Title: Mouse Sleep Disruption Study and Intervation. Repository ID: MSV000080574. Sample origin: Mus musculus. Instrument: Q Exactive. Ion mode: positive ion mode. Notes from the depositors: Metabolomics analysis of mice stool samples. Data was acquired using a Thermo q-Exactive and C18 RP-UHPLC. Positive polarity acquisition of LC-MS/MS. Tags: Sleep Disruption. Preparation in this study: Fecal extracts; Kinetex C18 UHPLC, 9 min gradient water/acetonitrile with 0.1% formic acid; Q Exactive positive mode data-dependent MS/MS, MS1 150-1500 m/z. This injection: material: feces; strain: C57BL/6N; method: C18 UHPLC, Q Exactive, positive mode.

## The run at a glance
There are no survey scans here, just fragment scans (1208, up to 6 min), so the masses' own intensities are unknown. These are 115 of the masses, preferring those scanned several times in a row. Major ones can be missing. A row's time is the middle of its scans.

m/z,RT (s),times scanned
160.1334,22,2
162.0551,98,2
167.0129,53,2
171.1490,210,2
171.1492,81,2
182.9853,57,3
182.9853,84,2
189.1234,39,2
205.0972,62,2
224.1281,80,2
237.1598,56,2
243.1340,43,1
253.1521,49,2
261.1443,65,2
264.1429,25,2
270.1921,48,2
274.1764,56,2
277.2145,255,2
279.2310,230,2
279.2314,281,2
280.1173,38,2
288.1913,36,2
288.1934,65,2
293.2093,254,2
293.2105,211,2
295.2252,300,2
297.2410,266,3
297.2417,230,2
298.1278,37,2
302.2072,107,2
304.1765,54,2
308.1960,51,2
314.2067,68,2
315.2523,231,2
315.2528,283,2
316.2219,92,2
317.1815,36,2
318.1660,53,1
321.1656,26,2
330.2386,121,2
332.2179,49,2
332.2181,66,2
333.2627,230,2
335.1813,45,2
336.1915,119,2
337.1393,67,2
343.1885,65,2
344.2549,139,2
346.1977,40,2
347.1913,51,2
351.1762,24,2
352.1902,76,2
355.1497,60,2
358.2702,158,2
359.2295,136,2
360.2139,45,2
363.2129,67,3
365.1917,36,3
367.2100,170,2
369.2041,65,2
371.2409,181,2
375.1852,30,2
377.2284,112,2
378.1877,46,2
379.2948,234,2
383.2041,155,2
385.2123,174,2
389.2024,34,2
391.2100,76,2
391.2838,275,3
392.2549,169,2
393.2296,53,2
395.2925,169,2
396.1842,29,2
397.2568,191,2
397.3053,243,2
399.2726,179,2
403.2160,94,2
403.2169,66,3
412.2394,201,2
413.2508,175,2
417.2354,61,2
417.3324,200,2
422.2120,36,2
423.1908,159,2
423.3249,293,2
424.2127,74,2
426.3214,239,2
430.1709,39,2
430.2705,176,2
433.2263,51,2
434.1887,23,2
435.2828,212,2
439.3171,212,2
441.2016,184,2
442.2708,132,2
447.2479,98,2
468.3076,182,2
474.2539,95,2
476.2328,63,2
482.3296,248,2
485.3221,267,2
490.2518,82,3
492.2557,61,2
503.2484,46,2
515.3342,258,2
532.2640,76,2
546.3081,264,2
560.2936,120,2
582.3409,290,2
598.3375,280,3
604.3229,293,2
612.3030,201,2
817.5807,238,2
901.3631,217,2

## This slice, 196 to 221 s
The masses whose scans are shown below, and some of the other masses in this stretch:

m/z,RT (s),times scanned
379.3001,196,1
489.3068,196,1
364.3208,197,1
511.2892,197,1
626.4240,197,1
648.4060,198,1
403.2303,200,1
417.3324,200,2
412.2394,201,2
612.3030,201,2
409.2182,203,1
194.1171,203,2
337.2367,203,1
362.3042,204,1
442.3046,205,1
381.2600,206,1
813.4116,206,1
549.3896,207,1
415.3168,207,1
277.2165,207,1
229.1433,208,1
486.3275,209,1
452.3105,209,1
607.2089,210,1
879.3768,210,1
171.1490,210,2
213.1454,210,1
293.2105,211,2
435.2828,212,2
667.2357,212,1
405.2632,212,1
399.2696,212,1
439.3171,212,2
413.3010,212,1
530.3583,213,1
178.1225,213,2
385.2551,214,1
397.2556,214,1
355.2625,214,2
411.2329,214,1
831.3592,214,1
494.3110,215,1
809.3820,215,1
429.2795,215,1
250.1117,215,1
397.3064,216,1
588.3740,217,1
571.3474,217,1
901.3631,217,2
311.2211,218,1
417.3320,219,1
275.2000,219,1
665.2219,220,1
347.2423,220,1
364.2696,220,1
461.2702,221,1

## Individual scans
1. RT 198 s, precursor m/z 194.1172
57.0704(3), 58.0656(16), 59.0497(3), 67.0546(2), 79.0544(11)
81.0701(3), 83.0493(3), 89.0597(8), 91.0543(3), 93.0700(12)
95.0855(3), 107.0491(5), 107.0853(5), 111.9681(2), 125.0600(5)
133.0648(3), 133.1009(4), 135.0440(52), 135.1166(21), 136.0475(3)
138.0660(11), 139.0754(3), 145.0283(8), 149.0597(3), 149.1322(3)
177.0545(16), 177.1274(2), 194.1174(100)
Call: Composition C11H16NO2+; not identified further. (p = 1.00).
Ranked candidates for C11H16NO2 [M]+: 0.15 (4-carboxyphenyl)methyl-trimethylazanium, C[N+](C)(C)Cc1ccc(C(=O)O)cc1; 0.85 other
Peaks: 194.1174 C11H16NO2+ (precursor); 149.0597 C9H9O2+ (loss of C2H7N); 139.0754 C8H11O2+ (loss of C3H5N); 135.1166 C10H15+ (loss of CHNO2); 135.0440 C8H7O2+ (loss of C3H9N); 133.1009 C10H13+ (loss of CH3NO2); 133.0648 C9H9O+ (loss of C2H7NO); 125.0600 C7H9O2+ (loss of C4H7N); 107.0853 C8H11+ (loss of C3H5NO2); 107.0491 C7H7O+ (loss of C4H9NO); 95.0855 C7H11+ (loss of C4H5NO2); 93.0700 C7H9+; 91.0543 C7H7+; 83.0493 C5H7O+; 81.0701 C6H9+; 79.0544 C6H7+; 67.0546 C5H7+; 59.0497 C3H7O+; 58.0656 C3H8N+; 57.0704 C4H9+

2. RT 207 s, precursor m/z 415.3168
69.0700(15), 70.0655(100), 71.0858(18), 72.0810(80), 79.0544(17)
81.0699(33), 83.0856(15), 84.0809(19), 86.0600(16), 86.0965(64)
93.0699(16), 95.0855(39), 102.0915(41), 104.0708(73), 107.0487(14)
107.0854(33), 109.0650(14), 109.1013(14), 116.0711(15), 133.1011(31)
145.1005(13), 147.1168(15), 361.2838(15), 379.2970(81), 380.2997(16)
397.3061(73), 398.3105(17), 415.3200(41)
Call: Best ion formula, uncertain: C22H43N2O5+. Another ion of the same compound would help confirm this. (p = 0.90).
Peaks: 415.3200 C22H43N2O5+ (precursor); 397.3061 C22H41N2O4+ (loss of H2O); 379.2970 C22H39N2O3+ (loss of 2 H2O); 361.2838 C22H37N2O2+ (loss of 3 H2O); 147.1168 C11H15+; 145.1005 C11H13+; 133.1011 C10H13+; 116.0711 C5H10NO2+; 109.1013 C8H13+; 109.0650 C7H9O+; 107.0854 C8H11+; 107.0487 C7H7O+; 104.0708 C4H10NO2+; 102.0915 C5H12NO+; 95.0855 C7H11+; 93.0699 C7H9+; 86.0965 C5H12N+; 86.0600 C4H8NO+; 84.0809 C5H10N+; 83.0856 C6H11+; 81.0699 C6H9+; 79.0544 C6H7+; 72.0810 C4H10N+; 71.0858 C5H11+; 70.0655 C4H8N+; 69.0700 C5H9+

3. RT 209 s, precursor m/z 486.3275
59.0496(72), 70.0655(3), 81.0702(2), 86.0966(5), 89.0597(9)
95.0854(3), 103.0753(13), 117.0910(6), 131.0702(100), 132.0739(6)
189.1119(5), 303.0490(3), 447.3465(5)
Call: Best ion formula, uncertain: C22H48NO10+. This spectrum alone may not be enough to confirm it. (p = 0.73).
Peaks: 189.1119 C9H17O4+; 131.0702 C6H11O3+; 117.0910 C6H13O2+; 103.0753 C5H11O2+; 89.0597 C4H9O2+; 59.0496 C3H7O+

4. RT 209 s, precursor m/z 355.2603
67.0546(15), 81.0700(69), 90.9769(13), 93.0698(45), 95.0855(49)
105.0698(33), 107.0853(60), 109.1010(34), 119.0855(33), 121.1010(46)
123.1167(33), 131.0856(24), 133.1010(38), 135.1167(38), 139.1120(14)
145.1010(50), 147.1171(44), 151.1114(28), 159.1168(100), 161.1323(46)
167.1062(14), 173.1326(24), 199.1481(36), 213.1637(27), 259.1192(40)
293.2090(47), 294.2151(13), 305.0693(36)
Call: Formula candidates: C19H35N2O4+, score 0.10. Small ions: 173.1326 C13H17+, 161.1323 C12H17+, 159.1168 C12H15+, 147.1171 C11H15+, 145.1010 C11H13+, 135.1167 C10H15+, 133.1010 C10H13+, 131.0856 C10H11+, 123.1167 C9H15+, 121.1010 C9H13+, 119.0855 C9H11+, 109.1010 C8H13+, 107.0853 C8H11+, 105.0698 C8H9+, 95.0855 C7H11+, 93.0698 C7H9+, 81.0700 C6H9+, 67.0546 C5H7+.

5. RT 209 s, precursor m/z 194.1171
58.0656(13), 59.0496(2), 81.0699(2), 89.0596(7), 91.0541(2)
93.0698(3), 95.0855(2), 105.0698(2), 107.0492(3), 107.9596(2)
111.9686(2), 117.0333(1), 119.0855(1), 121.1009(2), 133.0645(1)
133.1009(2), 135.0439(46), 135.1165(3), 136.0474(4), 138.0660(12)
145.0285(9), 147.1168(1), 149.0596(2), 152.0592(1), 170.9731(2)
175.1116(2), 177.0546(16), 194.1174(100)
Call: Composition C11H16NO2+; not identified further. (p = 1.00).
Ranked candidates for C11H16NO2 [M]+: 0.15 (4-carboxyphenyl)methyl-trimethylazanium, C[N+](C)(C)Cc1ccc(C(=O)O)cc1; 0.85 other
Peaks: 194.1174 C11H16NO2+ (precursor); 149.0596 C9H9O2+ (loss of C2H7N); 135.1165 C10H15+ (loss of CHNO2); 135.0439 C8H7O2+ (loss of C3H9N); 133.1009 C10H13+ (loss of CH3NO2); 121.1009 C9H13+ (loss of C2H3NO2); 107.0492 C7H7O+ (loss of C4H9NO); 105.0698 C8H9+ (loss of C3H7NO2); 93.0698 C7H9+; 81.0699 C6H9+; 59.0496 C3H7O+; 58.0656 C3H8N+

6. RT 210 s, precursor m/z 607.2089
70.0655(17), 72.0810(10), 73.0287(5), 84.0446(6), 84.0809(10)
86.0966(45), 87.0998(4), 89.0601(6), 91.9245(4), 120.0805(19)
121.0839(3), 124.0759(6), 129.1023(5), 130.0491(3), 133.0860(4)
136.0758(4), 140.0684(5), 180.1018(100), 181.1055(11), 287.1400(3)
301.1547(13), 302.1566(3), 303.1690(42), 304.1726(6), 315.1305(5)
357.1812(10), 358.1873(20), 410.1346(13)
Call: Formula candidates: C23H35N4O15+, score 0.09. Small ions: 89.0601 C4H9O2+, 86.0966 C5H12N+, 84.0809 C5H10N+, 84.0446 C4H6NO+, 72.0810 C4H10N+, 70.0655 C4H8N+. Possible markers: 86.0966 (leucine or isoleucine immonium), 70.0655 (proline immonium).

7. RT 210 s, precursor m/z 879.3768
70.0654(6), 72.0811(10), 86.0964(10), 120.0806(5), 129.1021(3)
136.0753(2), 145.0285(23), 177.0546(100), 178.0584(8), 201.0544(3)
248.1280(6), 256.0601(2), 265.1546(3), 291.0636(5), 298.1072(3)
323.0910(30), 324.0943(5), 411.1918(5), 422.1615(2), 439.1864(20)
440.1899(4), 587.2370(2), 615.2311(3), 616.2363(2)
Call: Small ions: 86.0964 C5H12N+, 72.0811 C4H10N+, 70.0654 C4H8N+.

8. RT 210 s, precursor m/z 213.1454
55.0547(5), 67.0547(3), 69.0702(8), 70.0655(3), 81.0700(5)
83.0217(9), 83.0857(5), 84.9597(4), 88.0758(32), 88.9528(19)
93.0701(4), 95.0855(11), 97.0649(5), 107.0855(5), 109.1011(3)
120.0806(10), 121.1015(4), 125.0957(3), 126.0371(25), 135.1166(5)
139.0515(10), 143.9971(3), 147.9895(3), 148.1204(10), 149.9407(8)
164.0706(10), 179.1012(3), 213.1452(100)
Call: Unknown.

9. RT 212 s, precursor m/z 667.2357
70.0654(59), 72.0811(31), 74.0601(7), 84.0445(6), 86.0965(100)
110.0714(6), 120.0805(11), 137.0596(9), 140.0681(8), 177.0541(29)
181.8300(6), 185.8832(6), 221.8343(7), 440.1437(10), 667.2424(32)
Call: Small ions: 86.0965 C5H12N+, 84.0445 C4H6NO+, 74.0601 C3H8NO+, 72.0811 C4H10N+, 70.0654 C4H8N+. Possible markers: 86.0965 (leucine or isoleucine immonium), 70.0654 (proline immonium).

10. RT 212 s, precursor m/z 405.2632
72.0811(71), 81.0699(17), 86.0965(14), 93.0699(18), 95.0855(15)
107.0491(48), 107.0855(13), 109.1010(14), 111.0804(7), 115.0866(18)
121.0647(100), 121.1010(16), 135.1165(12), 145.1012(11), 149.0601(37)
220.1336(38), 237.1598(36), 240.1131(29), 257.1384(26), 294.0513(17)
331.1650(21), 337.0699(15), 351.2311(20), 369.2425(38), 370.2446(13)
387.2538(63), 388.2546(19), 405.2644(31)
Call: Neutral losses: H2O to 387.2538, 2 H2O to 369.2425, 3 H2O to 351.2311. Small ions: 145.1012 C11H13+, 135.1165 C10H15+, 121.1010 C9H13+, 115.0866 C5H11N2O+, 109.1010 C8H13+, 107.0855 C8H11+, 95.0855 C7H11+, 93.0699 C7H9+, 86.0965 C5H12N+, 81.0699 C6H9+, 72.0811 C4H10N+.

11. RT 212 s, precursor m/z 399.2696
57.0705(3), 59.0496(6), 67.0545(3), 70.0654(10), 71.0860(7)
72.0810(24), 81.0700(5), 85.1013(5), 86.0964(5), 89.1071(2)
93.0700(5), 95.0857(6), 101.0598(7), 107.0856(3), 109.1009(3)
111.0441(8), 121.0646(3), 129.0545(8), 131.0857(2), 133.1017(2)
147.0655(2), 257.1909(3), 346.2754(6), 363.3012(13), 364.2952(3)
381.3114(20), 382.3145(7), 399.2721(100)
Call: Small ions: 133.1017 C10H13+, 131.0857 C10H11+, 109.1009 C8H13+, 107.0856 C8H11+, 95.0857 C7H11+, 93.0700 C7H9+, 89.1071 C4H13N2+, 86.0964 C5H12N+, 85.1013 C6H13+, 81.0700 C6H9+, 72.0810 C4H10N+, 71.0860 C5H11+, 70.0654 C4H8N+, 67.0545 C5H7+, 59.0496 C3H7O+, 57.0705 C4H9+. Possible markers: 86.0964 (leucine or isoleucine immonium), 70.0654 (proline immonium).

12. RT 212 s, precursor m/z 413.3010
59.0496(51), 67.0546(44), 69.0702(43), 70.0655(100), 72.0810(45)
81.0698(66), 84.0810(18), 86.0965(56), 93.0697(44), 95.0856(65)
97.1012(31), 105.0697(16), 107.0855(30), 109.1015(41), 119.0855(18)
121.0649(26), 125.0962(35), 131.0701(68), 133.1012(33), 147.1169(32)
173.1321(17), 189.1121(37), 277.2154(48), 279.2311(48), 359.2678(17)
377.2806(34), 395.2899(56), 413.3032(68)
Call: Ion C22H41N2O5+; neutral C22H40N2O5, RDBE 4; structure open.
Peaks: 413.3032 C22H41N2O5+ (precursor); 395.2899 C22H39N2O4+ (loss of H2O); 377.2806 C22H37N2O3+ (loss of 2 H2O); 359.2678 C22H35N2O2+ (loss of 3 H2O); 279.2311 C18H31O2+; 277.2154 C18H29O2+; 189.1121 C9H17O4+; 173.1321 C13H17+; 147.1169 C11H15+; 133.1012 C10H13+; 131.0701 C6H11O3+; 125.0962 C8H13O+; 121.0649 C8H9O+; 119.0855 C9H11+; 109.1015 C8H13+; 107.0855 C8H11+; 105.0697 C8H9+; 97.1012 C7H13+; 95.0856 C7H11+; 93.0697 C7H9+; 86.0965 C5H12N+; 84.0810 C5H10N+; 81.0698 C6H9+; 72.0810 C4H10N+; 70.0655 C4H8N+; 69.0702 C5H9+; 67.0546 C5H7+; 59.0496 C3H7O+

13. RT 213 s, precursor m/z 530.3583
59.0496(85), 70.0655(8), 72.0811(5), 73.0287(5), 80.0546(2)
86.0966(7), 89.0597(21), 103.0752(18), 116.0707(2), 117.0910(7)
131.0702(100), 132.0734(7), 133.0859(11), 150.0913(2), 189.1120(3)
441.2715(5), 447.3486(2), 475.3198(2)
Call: Best ion formula, uncertain: C24H52NO11+. (p = 0.61).
Peaks: 441.2715 C20H41O10+ (loss of C4H11NO); 133.0859 C6H13O3+; 131.0702 C6H11O3+; 117.0910 C6H13O2+; 103.0752 C5H11O2+; 89.0597 C4H9O2+; 73.0287 C3H5O2+; 59.0496 C3H7O+

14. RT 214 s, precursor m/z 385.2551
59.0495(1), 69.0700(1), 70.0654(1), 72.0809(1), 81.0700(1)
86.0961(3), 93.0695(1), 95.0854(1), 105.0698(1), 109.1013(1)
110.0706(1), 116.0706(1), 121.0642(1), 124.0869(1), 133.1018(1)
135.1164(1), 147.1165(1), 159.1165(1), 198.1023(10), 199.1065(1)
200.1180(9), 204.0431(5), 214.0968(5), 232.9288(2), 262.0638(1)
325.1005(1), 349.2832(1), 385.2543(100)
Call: Small ions: 159.1165 C12H15+, 147.1165 C11H15+, 135.1164 C10H15+, 133.1018 C10H13+, 116.0706 C5H10NO2+, 109.1013 C8H13+, 105.0698 C8H9+, 95.0854 C7H11+, 93.0695 C7H9+, 86.0961 C5H12N+, 81.0700 C6H9+, 72.0809 C4H10N+, 70.0654 C4H8N+, 69.0700 C5H9+, 59.0495 C3H7O+. Possible markers: 86.0961 (leucine or isoleucine immonium).

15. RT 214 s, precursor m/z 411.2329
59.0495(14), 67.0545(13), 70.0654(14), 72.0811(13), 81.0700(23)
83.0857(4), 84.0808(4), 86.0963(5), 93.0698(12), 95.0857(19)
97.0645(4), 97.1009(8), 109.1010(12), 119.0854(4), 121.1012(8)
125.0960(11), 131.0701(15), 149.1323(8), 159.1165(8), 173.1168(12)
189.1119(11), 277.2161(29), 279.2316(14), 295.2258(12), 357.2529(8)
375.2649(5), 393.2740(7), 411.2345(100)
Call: Small ions: 159.1165 C12H15+, 149.1323 C11H17+, 121.1012 C9H13+, 119.0854 C9H11+, 109.1010 C8H13+, 97.1009 C7H13+, 95.0857 C7H11+, 93.0698 C7H9+, 86.0963 C5H12N+, 84.0808 C5H10N+, 83.0857 C6H11+, 81.0700 C6H9+, 72.0811 C4H10N+, 70.0654 C4H8N+, 67.0545 C5H7+, 59.0495 C3H7O+. Possible markers: 86.0963 (leucine or isoleucine immonium), 70.0654 (proline immonium).

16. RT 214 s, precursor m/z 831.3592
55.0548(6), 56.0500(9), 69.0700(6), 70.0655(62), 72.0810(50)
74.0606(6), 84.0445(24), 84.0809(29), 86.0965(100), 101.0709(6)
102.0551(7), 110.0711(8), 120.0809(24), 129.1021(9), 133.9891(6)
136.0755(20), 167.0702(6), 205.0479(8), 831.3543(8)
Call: Best ion formula, uncertain: C47H51N4O10+. Another ion of the same compound would help confirm this. (p = 0.55).
Peaks: 831.3543 C47H51N4O10+ (precursor); 167.0702 C9H11O3+; 136.0755 C8H10NO+; 110.0711 C5H8N3+; 102.0551 C4H8NO2+; 101.0709 C4H9N2O+; 86.0965 C5H12N+; 84.0809 C5H10N+; 84.0445 C4H6NO+; 74.0606 C3H8NO+; 72.0810 C4H10N+; 70.0655 C4H8N+; 69.0700 C5H9+; 56.0500 C3H6N+; 55.0548 C4H7+

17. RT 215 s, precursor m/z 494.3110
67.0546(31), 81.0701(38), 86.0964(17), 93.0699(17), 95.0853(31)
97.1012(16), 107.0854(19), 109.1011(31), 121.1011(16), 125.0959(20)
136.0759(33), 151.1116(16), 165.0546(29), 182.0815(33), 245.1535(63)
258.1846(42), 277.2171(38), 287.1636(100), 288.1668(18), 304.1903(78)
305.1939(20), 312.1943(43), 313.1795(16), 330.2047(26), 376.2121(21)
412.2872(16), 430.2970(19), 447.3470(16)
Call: C27H44NO7+; most likely C27H43NO7 as [M+H]+. No structure assigned. (p = 0.87).
Peaks: 430.2970 C26H40NO4+ (loss of CH2O2 + H2O); 412.2872 C26H38NO3+; 376.2121 C21H30NO5+; 330.2047 C20H28NO3+; 304.1903 C18H26NO3+; 287.1636 C18H23O3+; 277.2171 C18H29O2+; 258.1846 C17H24NO+; 245.1535 C16H21O2+; 182.0815 C9H12NO3+; 165.0546 C9H9O3+; 151.1116 C10H15O+; 136.0759 C8H10NO+; 125.0959 C8H13O+; 121.1011 C9H13+; 109.1011 C8H13+; 107.0854 C8H11+; 97.1012 C7H13+; 95.0853 C7H11+; 93.0699 C7H9+; 86.0964 C5H12N+; 81.0701 C6H9+; 67.0546 C5H7+

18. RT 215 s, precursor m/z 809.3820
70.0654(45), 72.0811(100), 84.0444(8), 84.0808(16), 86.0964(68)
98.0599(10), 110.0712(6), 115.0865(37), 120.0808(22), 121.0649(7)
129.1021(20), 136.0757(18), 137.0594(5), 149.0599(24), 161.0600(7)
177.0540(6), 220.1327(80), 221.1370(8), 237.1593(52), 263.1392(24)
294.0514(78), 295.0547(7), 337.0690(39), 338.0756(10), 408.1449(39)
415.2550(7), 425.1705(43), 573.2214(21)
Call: Small ions: 115.0865 C5H11N2O+, 86.0964 C5H12N+, 84.0808 C5H10N+, 84.0444 C4H6NO+, 72.0811 C4H10N+, 70.0654 C4H8N+. Possible markers: 86.0964 (leucine or isoleucine immonium), 84.0808 (lysine or pipecolate immonium), 70.0654 (proline immonium).

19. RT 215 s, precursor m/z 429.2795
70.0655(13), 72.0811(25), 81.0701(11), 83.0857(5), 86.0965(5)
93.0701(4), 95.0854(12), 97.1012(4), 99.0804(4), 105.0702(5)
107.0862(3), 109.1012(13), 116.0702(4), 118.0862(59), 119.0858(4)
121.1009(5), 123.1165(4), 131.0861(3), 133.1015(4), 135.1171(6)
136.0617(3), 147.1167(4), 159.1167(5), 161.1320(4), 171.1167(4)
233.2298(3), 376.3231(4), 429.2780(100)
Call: Small ions: 171.1167 C13H15+, 161.1320 C12H17+, 159.1167 C12H15+, 147.1167 C11H15+, 135.1171 C10H15+, 133.1015 C10H13+, 131.0861 C10H11+, 123.1165 C9H15+, 121.1009 C9H13+, 119.0858 C9H11+, 118.0862 C5H12NO2+, 116.0702 C5H10NO2+, 109.1012 C8H13+, 107.0862 C8H11+, 105.0702 C8H9+, 97.1012 C7H13+, 95.0854 C7H11+, 93.0701 C7H9+, 86.0965 C5H12N+, 83.0857 C6H11+, 81.0701 C6H9+, 72.0811 C4H10N+, 70.0655 C4H8N+. Possible markers: 70.0655 (proline immonium).

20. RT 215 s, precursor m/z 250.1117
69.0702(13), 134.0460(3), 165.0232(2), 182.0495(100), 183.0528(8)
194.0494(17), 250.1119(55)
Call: Tentatively N-(3-methylbut-2-enyl)-2-methylsulfanyl-7H-purin-6-amine, CSc1nc(NCC=C(C)C)c2[nH]cnc2n1 (C11H15N5S, [M+H]+). (p = 0.62).
Ranked candidates for C11H15N5S [M+H]+: 0.62 N-(3-methylbut-2-enyl)-2-methylsulfanyl-7H-purin-6-amine, CSc1nc(NCC=C(C)C)c2[nH]cnc2n1; 0.38 other
Peaks: 250.1119 C11H16N5S+ (precursor); 194.0494 C7H8N5S+ (loss of C4H8); 182.0495 C6H8N5S+ (loss of C5H8); 69.0702 C5H9+

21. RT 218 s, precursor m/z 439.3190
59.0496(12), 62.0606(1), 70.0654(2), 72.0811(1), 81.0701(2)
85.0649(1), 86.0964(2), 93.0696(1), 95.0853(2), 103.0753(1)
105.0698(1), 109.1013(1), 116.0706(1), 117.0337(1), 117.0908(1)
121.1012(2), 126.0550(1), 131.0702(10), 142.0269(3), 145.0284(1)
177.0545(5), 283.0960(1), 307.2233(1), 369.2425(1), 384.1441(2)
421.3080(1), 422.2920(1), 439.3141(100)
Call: Small ions: 121.1012 C9H13+, 116.0706 C5H10NO2+, 109.1013 C8H13+, 95.0853 C7H11+, 93.0696 C7H9+, 86.0964 C5H12N+, 81.0701 C6H9+, 72.0811 C4H10N+, 70.0654 C4H8N+, 62.0606 C2H8NO+, 59.0496 C3H7O+. Possible markers: 70.0654 (proline immonium).

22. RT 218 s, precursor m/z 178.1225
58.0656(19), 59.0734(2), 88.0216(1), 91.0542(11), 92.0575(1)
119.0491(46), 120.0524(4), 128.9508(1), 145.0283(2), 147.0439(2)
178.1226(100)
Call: Composition C11H16NO+; not identified further. (p = 1.00).
Ranked candidates for C11H16NO [M]+: 0.34 (3-formylphenyl)methyl-trimethylazanium, C[N+](C)(C)Cc1cccc(C=O)c1; 0.27 (2-formylphenyl)methyl-trimethylazanium, C[N+](C)(C)Cc1ccccc1C=O; 0.16 trimethyl(phenacyl)azanium, C[N+](C)(C)CC(=O)c1ccccc1; 0.04 (4-formylphenyl)methyl-trimethylazanium, C[N+](C)(C)Cc1ccc(C=O)cc1; 0.19 other
Peaks: 178.1226 C11H16NO+ (precursor); 119.0491 C8H7O+ (loss of C3H9N); 91.0542 C7H7+ (loss of C4H9NO); 58.0656 C3H8N+

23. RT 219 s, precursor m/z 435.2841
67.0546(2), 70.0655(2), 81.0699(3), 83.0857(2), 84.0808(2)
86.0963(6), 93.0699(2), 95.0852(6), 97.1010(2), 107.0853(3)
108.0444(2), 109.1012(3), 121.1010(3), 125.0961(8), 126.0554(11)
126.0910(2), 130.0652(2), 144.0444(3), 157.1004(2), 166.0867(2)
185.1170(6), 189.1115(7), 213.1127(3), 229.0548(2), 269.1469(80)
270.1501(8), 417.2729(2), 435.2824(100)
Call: Best ion formula, uncertain: C22H40N2NaO5+. Another ion of the same compound would help confirm this. (p = 0.67).
Peaks: 435.2824 C22H40N2NaO5+ (precursor); 269.1469 C11H22N2NaO4+; 189.1115 C9H17O4+; 185.1170 C10H17O3+; 126.0554 C6H8NO2+; 125.0961 C8H13O+; 95.0852 C7H11+; 86.0963 C5H12N+; 81.0699 C6H9+

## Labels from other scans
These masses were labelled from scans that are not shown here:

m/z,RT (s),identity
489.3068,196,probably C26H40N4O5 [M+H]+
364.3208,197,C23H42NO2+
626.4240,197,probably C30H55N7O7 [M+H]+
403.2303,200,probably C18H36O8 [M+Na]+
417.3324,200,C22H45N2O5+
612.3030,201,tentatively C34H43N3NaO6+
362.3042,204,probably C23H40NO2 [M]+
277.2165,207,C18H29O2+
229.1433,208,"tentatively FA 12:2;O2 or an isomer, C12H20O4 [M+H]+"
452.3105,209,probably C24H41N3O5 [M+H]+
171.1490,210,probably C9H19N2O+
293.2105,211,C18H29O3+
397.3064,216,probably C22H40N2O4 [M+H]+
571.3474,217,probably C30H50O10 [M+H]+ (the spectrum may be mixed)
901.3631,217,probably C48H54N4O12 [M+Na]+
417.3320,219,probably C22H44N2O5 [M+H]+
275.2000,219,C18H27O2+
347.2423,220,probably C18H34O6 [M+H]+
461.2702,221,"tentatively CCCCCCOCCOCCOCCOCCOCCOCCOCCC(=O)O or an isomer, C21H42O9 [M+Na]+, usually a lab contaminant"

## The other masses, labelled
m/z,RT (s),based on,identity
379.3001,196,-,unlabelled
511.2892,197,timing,probably [M+Na]+ of the molecule that gives 489.3068 (C26H40N4O5)
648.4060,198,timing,probably [M+Na]+ of the molecule that gives 626.4240 (C30H55N7O7)
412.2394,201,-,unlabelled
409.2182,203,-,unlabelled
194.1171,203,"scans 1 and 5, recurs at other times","C11H16NO2+ (perhaps background, or a peak's tail)"
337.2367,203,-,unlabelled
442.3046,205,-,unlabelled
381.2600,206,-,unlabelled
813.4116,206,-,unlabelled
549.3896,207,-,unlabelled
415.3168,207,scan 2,tentatively C22H43N2O5+
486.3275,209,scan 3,tentatively C22H48NO10+
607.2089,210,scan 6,unlabelled
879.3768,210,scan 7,unlabelled
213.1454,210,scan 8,unlabelled
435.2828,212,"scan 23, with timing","tentatively C22H40N2NaO5+, though it may just be [M+H-NH3]+ of the molecule that gives 452.3105 (C24H41N3O5)"
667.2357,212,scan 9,unlabelled
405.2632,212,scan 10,unlabelled
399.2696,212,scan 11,unlabelled
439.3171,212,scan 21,unlabelled
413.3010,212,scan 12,C22H41N2O5+
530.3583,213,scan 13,tentatively C24H52NO11+
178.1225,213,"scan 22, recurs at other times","C11H16NO+ (perhaps background, or a peak's tail)"
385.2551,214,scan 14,unlabelled
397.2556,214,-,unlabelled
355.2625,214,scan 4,unlabelled
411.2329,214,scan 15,unlabelled
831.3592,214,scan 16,tentatively C47H51N4O10+
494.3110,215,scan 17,probably C27H43NO7 [M+H]+
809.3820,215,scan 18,unlabelled
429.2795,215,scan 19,unlabelled
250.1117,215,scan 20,"tentatively N-(3-methylbut-2-enyl)-2-methylsulfanyl-7H-purin-6-amine, C11H15N5S [M+H]+"
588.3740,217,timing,probably [M+NH4]+ of the molecule that gives 571.3474 (C30H50O10)
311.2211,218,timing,probably [M+H-2H2O]+ of the molecule that gives 347.2423 (C18H34O6)
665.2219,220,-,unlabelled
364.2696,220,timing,probably [M+NH4]+ of the molecule that gives 347.2423 (C18H34O6)

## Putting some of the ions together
- At 196 s, 2 masses probably come from one molecule, C26H40N4O5: 489.3068 [M+H]+ and 511.2892 [M+Na]+.
- At 197 s, 2 masses probably come from one molecule, C30H55N7O7: 626.4240 [M+H]+ and 648.4060 [M+Na]+.
- At 217 s, 2 masses probably come from one molecule, C30H50O10: 571.3474 [M+H]+ and 588.3740 [M+NH4]+.
- At 220 s, 3 masses probably come from one molecule, C18H34O6: 347.2423 [M+H]+, 364.2696 [M+NH4]+ and 311.2211 [M+H-2H2O]+.